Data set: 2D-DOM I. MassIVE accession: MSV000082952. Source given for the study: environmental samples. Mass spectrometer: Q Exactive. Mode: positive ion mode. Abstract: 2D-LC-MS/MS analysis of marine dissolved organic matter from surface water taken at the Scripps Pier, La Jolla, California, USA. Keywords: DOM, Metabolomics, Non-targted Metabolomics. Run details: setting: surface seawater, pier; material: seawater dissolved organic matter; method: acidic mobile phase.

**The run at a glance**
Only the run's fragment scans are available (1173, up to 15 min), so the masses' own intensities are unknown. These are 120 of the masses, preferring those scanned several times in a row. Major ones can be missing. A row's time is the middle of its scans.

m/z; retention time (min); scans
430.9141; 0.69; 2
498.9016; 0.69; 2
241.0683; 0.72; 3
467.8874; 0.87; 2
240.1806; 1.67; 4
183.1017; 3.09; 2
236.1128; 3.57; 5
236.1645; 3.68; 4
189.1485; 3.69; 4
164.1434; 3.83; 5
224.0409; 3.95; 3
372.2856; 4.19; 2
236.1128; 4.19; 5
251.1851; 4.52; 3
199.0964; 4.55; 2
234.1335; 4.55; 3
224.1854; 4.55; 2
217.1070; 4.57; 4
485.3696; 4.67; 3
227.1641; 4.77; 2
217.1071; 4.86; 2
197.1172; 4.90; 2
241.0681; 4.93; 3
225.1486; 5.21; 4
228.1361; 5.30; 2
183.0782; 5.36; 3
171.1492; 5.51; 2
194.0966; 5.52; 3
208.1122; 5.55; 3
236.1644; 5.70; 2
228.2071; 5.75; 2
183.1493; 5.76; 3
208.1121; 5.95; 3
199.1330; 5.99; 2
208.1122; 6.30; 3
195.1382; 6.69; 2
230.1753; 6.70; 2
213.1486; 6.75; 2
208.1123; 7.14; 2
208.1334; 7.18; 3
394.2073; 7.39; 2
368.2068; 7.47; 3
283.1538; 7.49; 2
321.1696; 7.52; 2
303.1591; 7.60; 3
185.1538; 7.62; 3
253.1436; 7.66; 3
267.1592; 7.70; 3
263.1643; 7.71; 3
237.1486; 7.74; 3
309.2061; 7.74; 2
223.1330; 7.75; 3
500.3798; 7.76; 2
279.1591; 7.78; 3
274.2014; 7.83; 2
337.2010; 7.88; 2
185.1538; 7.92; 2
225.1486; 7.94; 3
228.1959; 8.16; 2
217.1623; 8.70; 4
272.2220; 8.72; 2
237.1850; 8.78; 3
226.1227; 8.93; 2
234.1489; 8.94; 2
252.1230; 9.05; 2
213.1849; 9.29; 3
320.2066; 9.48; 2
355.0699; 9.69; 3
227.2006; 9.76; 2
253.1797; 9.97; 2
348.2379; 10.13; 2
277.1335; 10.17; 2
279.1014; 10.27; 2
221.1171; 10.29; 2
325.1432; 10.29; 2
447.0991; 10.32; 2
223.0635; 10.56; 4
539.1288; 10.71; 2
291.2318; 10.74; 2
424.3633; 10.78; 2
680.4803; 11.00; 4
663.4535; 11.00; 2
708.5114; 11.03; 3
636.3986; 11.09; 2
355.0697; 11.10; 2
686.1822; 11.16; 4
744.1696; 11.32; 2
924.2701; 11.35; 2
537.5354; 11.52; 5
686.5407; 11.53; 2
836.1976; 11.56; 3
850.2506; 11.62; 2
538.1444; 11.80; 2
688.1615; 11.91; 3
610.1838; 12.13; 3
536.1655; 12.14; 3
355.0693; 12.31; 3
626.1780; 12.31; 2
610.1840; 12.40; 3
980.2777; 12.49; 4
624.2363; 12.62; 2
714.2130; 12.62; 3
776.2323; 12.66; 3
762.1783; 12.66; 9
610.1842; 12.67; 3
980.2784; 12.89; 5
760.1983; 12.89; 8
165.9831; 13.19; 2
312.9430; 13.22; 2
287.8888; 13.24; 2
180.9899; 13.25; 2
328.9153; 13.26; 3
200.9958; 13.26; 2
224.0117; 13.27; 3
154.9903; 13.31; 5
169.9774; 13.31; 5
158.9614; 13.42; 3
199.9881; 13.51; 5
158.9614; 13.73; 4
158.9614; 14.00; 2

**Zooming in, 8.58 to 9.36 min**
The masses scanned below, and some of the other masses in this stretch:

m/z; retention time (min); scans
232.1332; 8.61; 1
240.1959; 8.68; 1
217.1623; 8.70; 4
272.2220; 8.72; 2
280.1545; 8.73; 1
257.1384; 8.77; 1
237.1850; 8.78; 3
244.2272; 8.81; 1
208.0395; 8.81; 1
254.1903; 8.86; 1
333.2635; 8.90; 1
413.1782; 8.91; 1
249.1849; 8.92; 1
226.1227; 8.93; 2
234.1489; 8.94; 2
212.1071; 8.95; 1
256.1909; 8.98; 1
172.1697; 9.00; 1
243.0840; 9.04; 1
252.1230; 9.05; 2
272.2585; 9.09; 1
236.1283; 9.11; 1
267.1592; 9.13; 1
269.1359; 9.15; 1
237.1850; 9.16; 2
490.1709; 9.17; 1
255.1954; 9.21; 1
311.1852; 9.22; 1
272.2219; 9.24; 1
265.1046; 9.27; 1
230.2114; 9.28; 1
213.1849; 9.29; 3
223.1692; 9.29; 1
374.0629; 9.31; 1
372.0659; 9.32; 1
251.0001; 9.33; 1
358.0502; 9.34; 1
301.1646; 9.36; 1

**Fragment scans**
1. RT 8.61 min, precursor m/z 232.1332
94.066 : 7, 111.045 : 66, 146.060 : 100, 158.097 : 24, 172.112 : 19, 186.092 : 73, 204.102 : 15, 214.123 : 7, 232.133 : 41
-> Ion C14H18NO2+, likely [M+H]+ of C14H17NO2; structure open. (p = 0.72).
Annotated peaks: m/z 94.066 C6H8N+; m/z 111.045 C6H7O2+; m/z 146.060 C9H8NO+ (loss of C5H10O); m/z 158.097 C11H12N+ (loss of C3H6O2); m/z 172.112 C12H14N+ (loss of C2H4O2); m/z 186.092 C12H12NO+ (loss of C2H6O); m/z 204.102 C12H14NO2+ (loss of C2H4); m/z 214.123 C14H16NO+ (loss of H2O); m/z 232.133 C14H18NO2+ precursor

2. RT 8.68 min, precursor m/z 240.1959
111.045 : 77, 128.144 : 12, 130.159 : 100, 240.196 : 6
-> Ion C14H26NO2+, likely [M+H]+ of C14H25NO2; structure open. (p = 0.92).
Annotated peaks: m/z 111.045 C6H7O2+; m/z 128.144 C8H18N+; m/z 130.159 C8H20N+; m/z 240.196 C14H26NO2+ precursor
Candidates for C14H25NO2 [M+H]+, with the chance of each: [5-[(octylamino)methyl]furan-2-yl]methanol, CCCCCCCCNCc1ccc(CO)o1 (0.45); [5-[(dibutylamino)methyl]furan-2-yl]methanol, CCCCN(CCCC)Cc1ccc(CO)o1 (0.24); [5-[[bis(2-methylpropyl)amino]methyl]furan-2-yl]methanol, CC(C)CN(Cc1ccc(CO)o1)CC(C)C (0.04); other (0.27)

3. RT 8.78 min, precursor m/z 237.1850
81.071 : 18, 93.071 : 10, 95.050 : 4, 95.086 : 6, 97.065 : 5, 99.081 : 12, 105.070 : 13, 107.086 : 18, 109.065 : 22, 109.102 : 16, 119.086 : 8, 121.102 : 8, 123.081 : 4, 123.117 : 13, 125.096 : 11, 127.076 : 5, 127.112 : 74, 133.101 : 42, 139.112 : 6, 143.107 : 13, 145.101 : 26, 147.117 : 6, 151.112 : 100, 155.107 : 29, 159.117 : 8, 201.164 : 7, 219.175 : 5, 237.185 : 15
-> The ion is C15H25O2+. (p = 1.00).
Annotated peaks: m/z 81.071 C6H9+; m/z 93.071 C7H9+; m/z 95.050 C6H7O+; m/z 95.086 C7H11+; m/z 97.065 C6H9O+; m/z 99.081 C6H11O+; m/z 105.070 C8H9+; m/z 107.086 C8H11+; m/z 109.065 C7H9O+; m/z 109.102 C8H13+; m/z 119.086 C9H11+; m/z 121.102 C9H13+; m/z 123.081 C8H11O+; m/z 123.117 C9H15+; m/z 125.096 C8H13O+; m/z 127.076 C7H11O2+; m/z 127.112 C8H15O+; m/z 133.101 C10H13+; m/z 139.112 C9H15O+ (loss of C6H10O); m/z 143.107 C8H15O2+ (loss of C7H10); m/z 147.117 C11H15+ (loss of C4H10O2); m/z 151.112 C10H15O+ (loss of C5H10O); m/z 155.107 C9H15O2+ (loss of C6H10); m/z 159.117 C12H15+; m/z 201.164 C15H21+ (loss of 2 H2O); m/z 219.175 C15H23O+ (loss of H2O); m/z 237.185 C15H25O2+ precursor

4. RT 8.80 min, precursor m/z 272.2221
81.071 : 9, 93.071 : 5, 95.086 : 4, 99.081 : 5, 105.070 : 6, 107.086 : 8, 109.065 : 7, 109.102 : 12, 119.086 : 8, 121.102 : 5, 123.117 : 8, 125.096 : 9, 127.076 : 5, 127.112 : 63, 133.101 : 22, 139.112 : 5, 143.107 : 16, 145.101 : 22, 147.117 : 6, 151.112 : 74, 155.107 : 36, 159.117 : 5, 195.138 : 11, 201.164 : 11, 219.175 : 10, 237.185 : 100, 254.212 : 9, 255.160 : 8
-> Ion C15H30NO3+, likely [M+NH4]+ of C15H26O3; structure open. (p = 0.97).
Annotated peaks: m/z 81.071 C6H9+; m/z 93.071 C7H9+; m/z 95.086 C7H11+; m/z 99.081 C6H11O+; m/z 105.070 C8H9+; m/z 107.086 C8H11+; m/z 109.065 C7H9O+; m/z 109.102 C8H13+; m/z 119.086 C9H11+; m/z 121.102 C9H13+; m/z 123.117 C9H15+; m/z 125.096 C8H13O+; m/z 127.076 C7H11O2+; m/z 127.112 C8H15O+; m/z 133.101 C10H13+; m/z 139.112 C9H15O+; m/z 143.107 C8H15O2+; m/z 145.101 C11H13+; m/z 147.117 C11H15+; m/z 155.107 C9H15O2+; m/z 159.117 C12H15+; m/z 195.138 C12H19O2+; m/z 201.164 C15H21+; m/z 219.175 C15H23O+ (loss of 2 H2O + NH3); m/z 237.185 C15H25O2+ (loss of H2O + NH3); m/z 254.212 C15H28NO2+ (loss of H2O)

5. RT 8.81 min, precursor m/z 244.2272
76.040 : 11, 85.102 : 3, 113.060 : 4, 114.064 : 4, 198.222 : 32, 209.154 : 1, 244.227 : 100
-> Tentatively 2-(dodecylamino)acetic acid, CCCCCCCCCCCCNCC(=O)O or a related isomer (C14H29NO2, [M+H]+). (p = 0.62). Likely class: Carboxylic acids and derivatives.
Annotated peaks: m/z 76.040 C2H6NO2+; m/z 85.102 C6H13+; m/z 113.060 C6H9O2+; m/z 198.222 C13H28N+ (loss of CH2O2); m/z 244.227 C14H30NO2+ precursor

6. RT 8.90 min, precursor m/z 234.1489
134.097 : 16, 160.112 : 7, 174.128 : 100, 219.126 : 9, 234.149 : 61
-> The ion is C14H20NO2+. (p = 1.00).
Annotated peaks: m/z 134.097 C9H12N+; m/z 160.112 C11H14N+ (loss of C3H6O2); m/z 174.128 C12H16N+ (loss of C2H4O2); m/z 234.149 C14H20NO2+ precursor

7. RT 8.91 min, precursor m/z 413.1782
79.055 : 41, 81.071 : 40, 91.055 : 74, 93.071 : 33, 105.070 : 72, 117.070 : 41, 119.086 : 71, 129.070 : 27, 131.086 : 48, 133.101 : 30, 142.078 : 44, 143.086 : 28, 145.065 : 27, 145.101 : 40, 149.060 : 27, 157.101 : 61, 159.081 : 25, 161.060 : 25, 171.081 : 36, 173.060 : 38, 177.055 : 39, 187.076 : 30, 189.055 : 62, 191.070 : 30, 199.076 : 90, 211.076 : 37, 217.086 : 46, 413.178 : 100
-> By mass alone: 157.101 C12H13+, 145.101 C11H13+, 143.086 C11H11+, 133.101 C10H13+, 131.086 C10H11+, 129.070 C10H9+, 119.086 C9H11+, 117.070 C9H9+, 105.070 C8H9+, 93.071 C7H9+, 91.055 C7H7+, 79.055 C6H7+. Formula candidates: C24H29O4S+ 0.37; C18H30NaO9+ 0.32.

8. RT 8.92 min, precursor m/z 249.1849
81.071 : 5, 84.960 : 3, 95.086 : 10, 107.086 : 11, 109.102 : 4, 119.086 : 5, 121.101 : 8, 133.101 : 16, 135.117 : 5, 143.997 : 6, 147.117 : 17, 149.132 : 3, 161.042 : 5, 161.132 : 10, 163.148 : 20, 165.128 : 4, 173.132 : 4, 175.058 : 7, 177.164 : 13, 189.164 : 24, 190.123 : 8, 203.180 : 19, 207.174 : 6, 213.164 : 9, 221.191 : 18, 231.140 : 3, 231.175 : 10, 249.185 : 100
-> The ion is C16H25O2+. (p = 1.00).
Annotated peaks: m/z 81.071 C6H9+; m/z 95.086 C7H11+; m/z 107.086 C8H11+; m/z 109.102 C8H13+; m/z 119.086 C9H11+; m/z 121.101 C9H13+; m/z 133.101 C10H13+; m/z 135.117 C10H15+; m/z 147.117 C11H15+; m/z 149.132 C11H17+; m/z 161.132 C12H17+ (loss of C4H8O2); m/z 163.148 C12H19+ (loss of C4H6O2); m/z 165.128 C11H17O+ (loss of C5H8O); m/z 173.132 C13H17+ (loss of C3H8O2); m/z 177.164 C13H21+ (loss of C3H4O2); m/z 189.164 C14H21+ (loss of C2H4O2); m/z 203.180 C15H23+ (loss of CH2O2); m/z 207.174 C14H23O+ (loss of C2H2O); m/z 213.164 C16H21+ (loss of 2 H2O); m/z 221.191 C15H25O+ (loss of CO); m/z 231.175 C16H23O+ (loss of H2O); m/z 249.185 C16H25O2+ precursor

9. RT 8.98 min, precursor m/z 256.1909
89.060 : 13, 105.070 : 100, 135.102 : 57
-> The ion is C14H26NO3+. (p = 1.00).
Annotated peaks: m/z 105.070 C8H9+; m/z 135.102 C6H15O3+

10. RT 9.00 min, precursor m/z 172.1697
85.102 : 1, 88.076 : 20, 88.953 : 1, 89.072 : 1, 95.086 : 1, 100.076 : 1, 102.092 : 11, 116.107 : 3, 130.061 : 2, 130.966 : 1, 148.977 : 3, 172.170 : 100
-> Ion C10H22NO+, likely [M+H]+ of C10H21NO; structure open. (p = 0.96).
Annotated peaks: m/z 85.102 C6H13+ (loss of C4H9NO); m/z 88.076 C4H10NO+ (loss of C6H12); m/z 95.086 C7H11+; m/z 100.076 C5H10NO+ (loss of C5H12); m/z 102.092 C5H12NO+ (loss of C5H10); m/z 116.107 C6H14NO+ (loss of C4H8); m/z 172.170 C10H22NO+ precursor
Candidates for C10H21NO [M+H]+, with the chance of each: Decanamide, CCCCCCCCCC(N)=O (0.12); N,N-Dimethyloctanamide, CCCCCCCC(=O)N(C)C (0.07); other (0.81)

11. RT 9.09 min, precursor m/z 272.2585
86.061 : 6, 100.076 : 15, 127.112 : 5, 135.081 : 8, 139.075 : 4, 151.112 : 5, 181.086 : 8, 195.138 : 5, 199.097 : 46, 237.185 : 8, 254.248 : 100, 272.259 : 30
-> Ion C16H34NO2+, likely [M+H]+ of C16H33NO2; structure open. (p = 0.96).
Annotated peaks: m/z 86.061 C4H8NO+; m/z 100.076 C5H10NO+; m/z 127.112 C8H15O+; m/z 254.248 C16H32NO+ (loss of H2O); m/z 272.259 C16H34NO2+ precursor

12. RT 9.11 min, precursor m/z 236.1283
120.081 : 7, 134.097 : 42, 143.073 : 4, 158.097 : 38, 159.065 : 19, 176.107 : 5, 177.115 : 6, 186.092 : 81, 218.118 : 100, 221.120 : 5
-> Ion C13H18NO3+, likely [M+H]+ of C13H17NO3; structure open. (p = 0.97).
Annotated peaks: m/z 120.081 C8H10N+; m/z 134.097 C9H12N+; m/z 158.097 C11H12N+ (loss of C2H6O3); m/z 176.107 C11H14NO+ (loss of C2H4O2); m/z 186.092 C12H12NO+; m/z 218.118 C13H16NO2+ (loss of H2O)

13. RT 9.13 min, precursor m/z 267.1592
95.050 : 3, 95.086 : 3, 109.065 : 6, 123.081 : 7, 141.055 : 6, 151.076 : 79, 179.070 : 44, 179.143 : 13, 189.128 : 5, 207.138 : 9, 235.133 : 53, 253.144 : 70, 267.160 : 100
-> Ion C15H23O4+, likely [M+H]+ of C15H22O4; structure open. (p = 0.98).
Annotated peaks: m/z 95.050 C6H7O+; m/z 95.086 C7H11+; m/z 109.065 C7H9O+; m/z 123.081 C8H11O+; m/z 141.055 C7H9O3+; m/z 151.076 C9H11O2+; m/z 179.070 C10H11O3+ (loss of C5H12O); m/z 179.143 C12H19O+ (loss of C3H4O3); m/z 189.128 C13H17O+ (loss of C2H6O3); m/z 207.138 C13H19O2+ (loss of C2H4O2); m/z 235.133 C14H19O3+ (loss of CH4O); m/z 253.144 C14H21O4+ (loss of CH2); m/z 267.160 C15H23O4+ precursor

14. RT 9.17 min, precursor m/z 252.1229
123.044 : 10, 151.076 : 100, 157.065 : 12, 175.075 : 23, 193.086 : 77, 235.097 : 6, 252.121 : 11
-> The ion is C13H18NO4+. (p = 1.00). Likely class: Phenol esters.
Annotated peaks: m/z 123.044 C7H7O2+; m/z 151.076 C9H11O2+; m/z 157.065 C11H9O+; m/z 175.075 C11H11O2+ (loss of C2H7NO2); m/z 193.086 C11H13O3+ (loss of C2H5NO); m/z 235.097 C13H15O4+ (loss of NH3); m/z 252.121 C13H18NO4+ precursor

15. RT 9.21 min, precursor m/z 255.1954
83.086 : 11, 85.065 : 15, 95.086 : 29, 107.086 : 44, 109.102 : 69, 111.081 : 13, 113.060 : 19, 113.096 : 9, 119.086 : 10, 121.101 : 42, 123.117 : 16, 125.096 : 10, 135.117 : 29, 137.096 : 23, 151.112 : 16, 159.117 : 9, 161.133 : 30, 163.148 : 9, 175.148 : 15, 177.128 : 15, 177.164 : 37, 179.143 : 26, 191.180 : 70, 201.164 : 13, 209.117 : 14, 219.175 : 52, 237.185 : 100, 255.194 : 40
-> The ion is C15H27O3+. (p = 1.00).
Annotated peaks: m/z 83.086 C6H11+; m/z 85.065 C5H9O+; m/z 95.086 C7H11+; m/z 107.086 C8H11+; m/z 109.102 C8H13+; m/z 111.081 C7H11O+; m/z 113.060 C6H9O2+; m/z 113.096 C7H13O+; m/z 119.086 C9H11+; m/z 121.101 C9H13+; m/z 123.117 C9H15+; m/z 125.096 C8H13O+; m/z 135.117 C10H15+; m/z 137.096 C9H13O+; m/z 151.112 C10H15O+; m/z 159.117 C12H15+; m/z 161.133 C12H17+; m/z 163.148 C12H19+ (loss of C3H8O3); m/z 175.148 C13H19+; m/z 177.128 C12H17O+; m/z 177.164 C13H21+ (loss of C2H6O3); m/z 179.143 C12H19O+ (loss of C3H8O2); m/z 191.180 C14H23+ (loss of CH2O2 + H2O); m/z 201.164 C15H21+ (loss of 3 H2O); m/z 219.175 C15H23O+ (loss of 2 H2O); m/z 237.185 C15H25O2+ (loss of H2O); m/z 255.194 C15H27O3+ precursor

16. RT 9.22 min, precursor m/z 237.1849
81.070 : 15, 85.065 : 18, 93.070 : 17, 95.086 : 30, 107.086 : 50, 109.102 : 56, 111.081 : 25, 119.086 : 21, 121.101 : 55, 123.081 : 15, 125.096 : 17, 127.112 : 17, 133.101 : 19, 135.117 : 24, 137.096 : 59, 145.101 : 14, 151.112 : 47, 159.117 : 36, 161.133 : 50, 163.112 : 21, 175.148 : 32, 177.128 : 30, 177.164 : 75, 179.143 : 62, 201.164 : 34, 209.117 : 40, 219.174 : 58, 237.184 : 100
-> The ion is C15H25O2+. (p = 1.00).
Annotated peaks: m/z 81.070 C6H9+; m/z 85.065 C5H9O+; m/z 93.070 C7H9+; m/z 95.086 C7H11+; m/z 107.086 C8H11+; m/z 109.102 C8H13+; m/z 111.081 C7H11O+; m/z 119.086 C9H11+; m/z 121.101 C9H13+; m/z 123.081 C8H11O+; m/z 125.096 C8H13O+; m/z 127.112 C8H15O+; m/z 133.101 C10H13+; m/z 135.117 C10H15+; m/z 137.096 C9H13O+; m/z 151.112 C10H15O+ (loss of C5H10O); m/z 159.117 C12H15+; m/z 161.133 C12H17+ (loss of C3H8O2); m/z 163.112 C11H15O+ (loss of C4H10O); m/z 175.148 C13H19+ (loss of C2H6O2); m/z 177.128 C12H17O+ (loss of C3H8O); m/z 177.164 C13H21+ (loss of C2H4O2); m/z 179.143 C12H19O+ (loss of C3H6O); m/z 201.164 C15H21+ (loss of 2 H2O); m/z 219.174 C15H23O+ (loss of H2O); m/z 237.184 C15H25O2+ precursor

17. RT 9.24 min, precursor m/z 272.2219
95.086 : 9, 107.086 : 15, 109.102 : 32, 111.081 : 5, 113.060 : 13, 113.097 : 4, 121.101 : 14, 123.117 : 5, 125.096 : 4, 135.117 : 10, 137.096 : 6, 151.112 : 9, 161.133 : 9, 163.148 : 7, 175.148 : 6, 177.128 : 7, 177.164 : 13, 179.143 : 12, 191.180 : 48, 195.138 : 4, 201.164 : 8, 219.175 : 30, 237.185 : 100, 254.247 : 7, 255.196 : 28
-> Ion C15H30NO3+, likely [M+NH4]+ of C15H26O3; structure open. (p = 0.98).
Annotated peaks: m/z 95.086 C7H11+; m/z 107.086 C8H11+; m/z 109.102 C8H13+; m/z 111.081 C7H11O+; m/z 113.060 C6H9O2+; m/z 113.097 C7H13O+; m/z 121.101 C9H13+; m/z 123.117 C9H15+; m/z 125.096 C8H13O+; m/z 135.117 C10H15+; m/z 137.096 C9H13O+; m/z 161.133 C12H17+; m/z 163.148 C12H19+; m/z 175.148 C13H19+; m/z 177.128 C12H17O+; m/z 177.164 C13H21+; m/z 179.143 C12H19O+; m/z 191.180 C14H23+; m/z 195.138 C12H19O2+; m/z 201.164 C15H21+; m/z 219.175 C15H23O+ (loss of 2 H2O + NH3); m/z 237.185 C15H25O2+ (loss of H2O + NH3); m/z 255.196 C15H27O3+ (loss of NH3)

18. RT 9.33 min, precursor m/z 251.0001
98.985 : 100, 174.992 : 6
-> The ion is C6H14Cl2O4P+.

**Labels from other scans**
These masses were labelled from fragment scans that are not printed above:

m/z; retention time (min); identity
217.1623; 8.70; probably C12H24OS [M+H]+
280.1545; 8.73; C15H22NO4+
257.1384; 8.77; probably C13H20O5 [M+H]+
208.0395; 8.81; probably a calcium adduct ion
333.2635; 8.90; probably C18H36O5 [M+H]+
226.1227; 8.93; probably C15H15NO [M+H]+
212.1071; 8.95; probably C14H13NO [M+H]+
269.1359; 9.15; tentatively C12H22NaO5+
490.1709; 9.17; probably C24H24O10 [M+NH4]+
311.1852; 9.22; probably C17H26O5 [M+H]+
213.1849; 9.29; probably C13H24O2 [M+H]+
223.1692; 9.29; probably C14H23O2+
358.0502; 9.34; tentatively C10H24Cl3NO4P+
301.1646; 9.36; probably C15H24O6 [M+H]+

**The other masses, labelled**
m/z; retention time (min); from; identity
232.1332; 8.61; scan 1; probably C14H17NO2 [M+H]+
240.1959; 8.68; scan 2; probably C14H25NO2 [M+H]+
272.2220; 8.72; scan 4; probably C15H26O3 [M+NH4]+
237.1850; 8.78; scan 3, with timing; probably [M+H-H2O]+ of the molecule that gives 272.2220 (C15H26O3)
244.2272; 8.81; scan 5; tentatively 2-(dodecylamino)acetic acid or an isomer, C14H29NO2 [M+H]+, usually a lab contaminant
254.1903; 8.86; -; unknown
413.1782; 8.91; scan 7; unknown
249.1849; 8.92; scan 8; C16H25O2+
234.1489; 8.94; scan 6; C14H20NO2+
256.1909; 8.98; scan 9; C14H26NO3+
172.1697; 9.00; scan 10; probably C10H21NO [M+H]+
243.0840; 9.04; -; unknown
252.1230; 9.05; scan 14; C13H18NO4+
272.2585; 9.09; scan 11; probably C16H33NO2 [M+H]+
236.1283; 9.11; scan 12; probably C13H17NO3 [M+H]+
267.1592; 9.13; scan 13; probably C15H22O4 [M+H]+
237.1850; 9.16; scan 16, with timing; probably [M+H-H2O]+ of the molecule that gives 272.2219 (C15H26O3)
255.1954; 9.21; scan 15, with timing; probably [M+H]+ of the molecule that gives 272.2219 (C15H26O3)
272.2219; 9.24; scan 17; probably C15H26O3 [M+NH4]+
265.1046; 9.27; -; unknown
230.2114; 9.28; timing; probably [M+NH4]+ of the molecule that gives 213.1849 (C13H24O2)
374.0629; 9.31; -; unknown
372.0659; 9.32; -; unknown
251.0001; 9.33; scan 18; probably C6H14Cl2O4P+

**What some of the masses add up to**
- At 8.72 min, 2 masses probably come from one molecule, C15H26O3: 272.2220 [M+NH4]+ and 237.1850 [M+H-H2O]+.
- At 9.24 min, 3 masses probably come from one molecule, C15H26O3: 272.2219 [M+NH4]+, 255.1954 [M+H]+ and 237.1850 [M+H-H2O]+.
- At 9.29 min, 2 masses probably come from one molecule, C13H24O2: 213.1849 [M+H]+ and 230.2114 [M+NH4]+.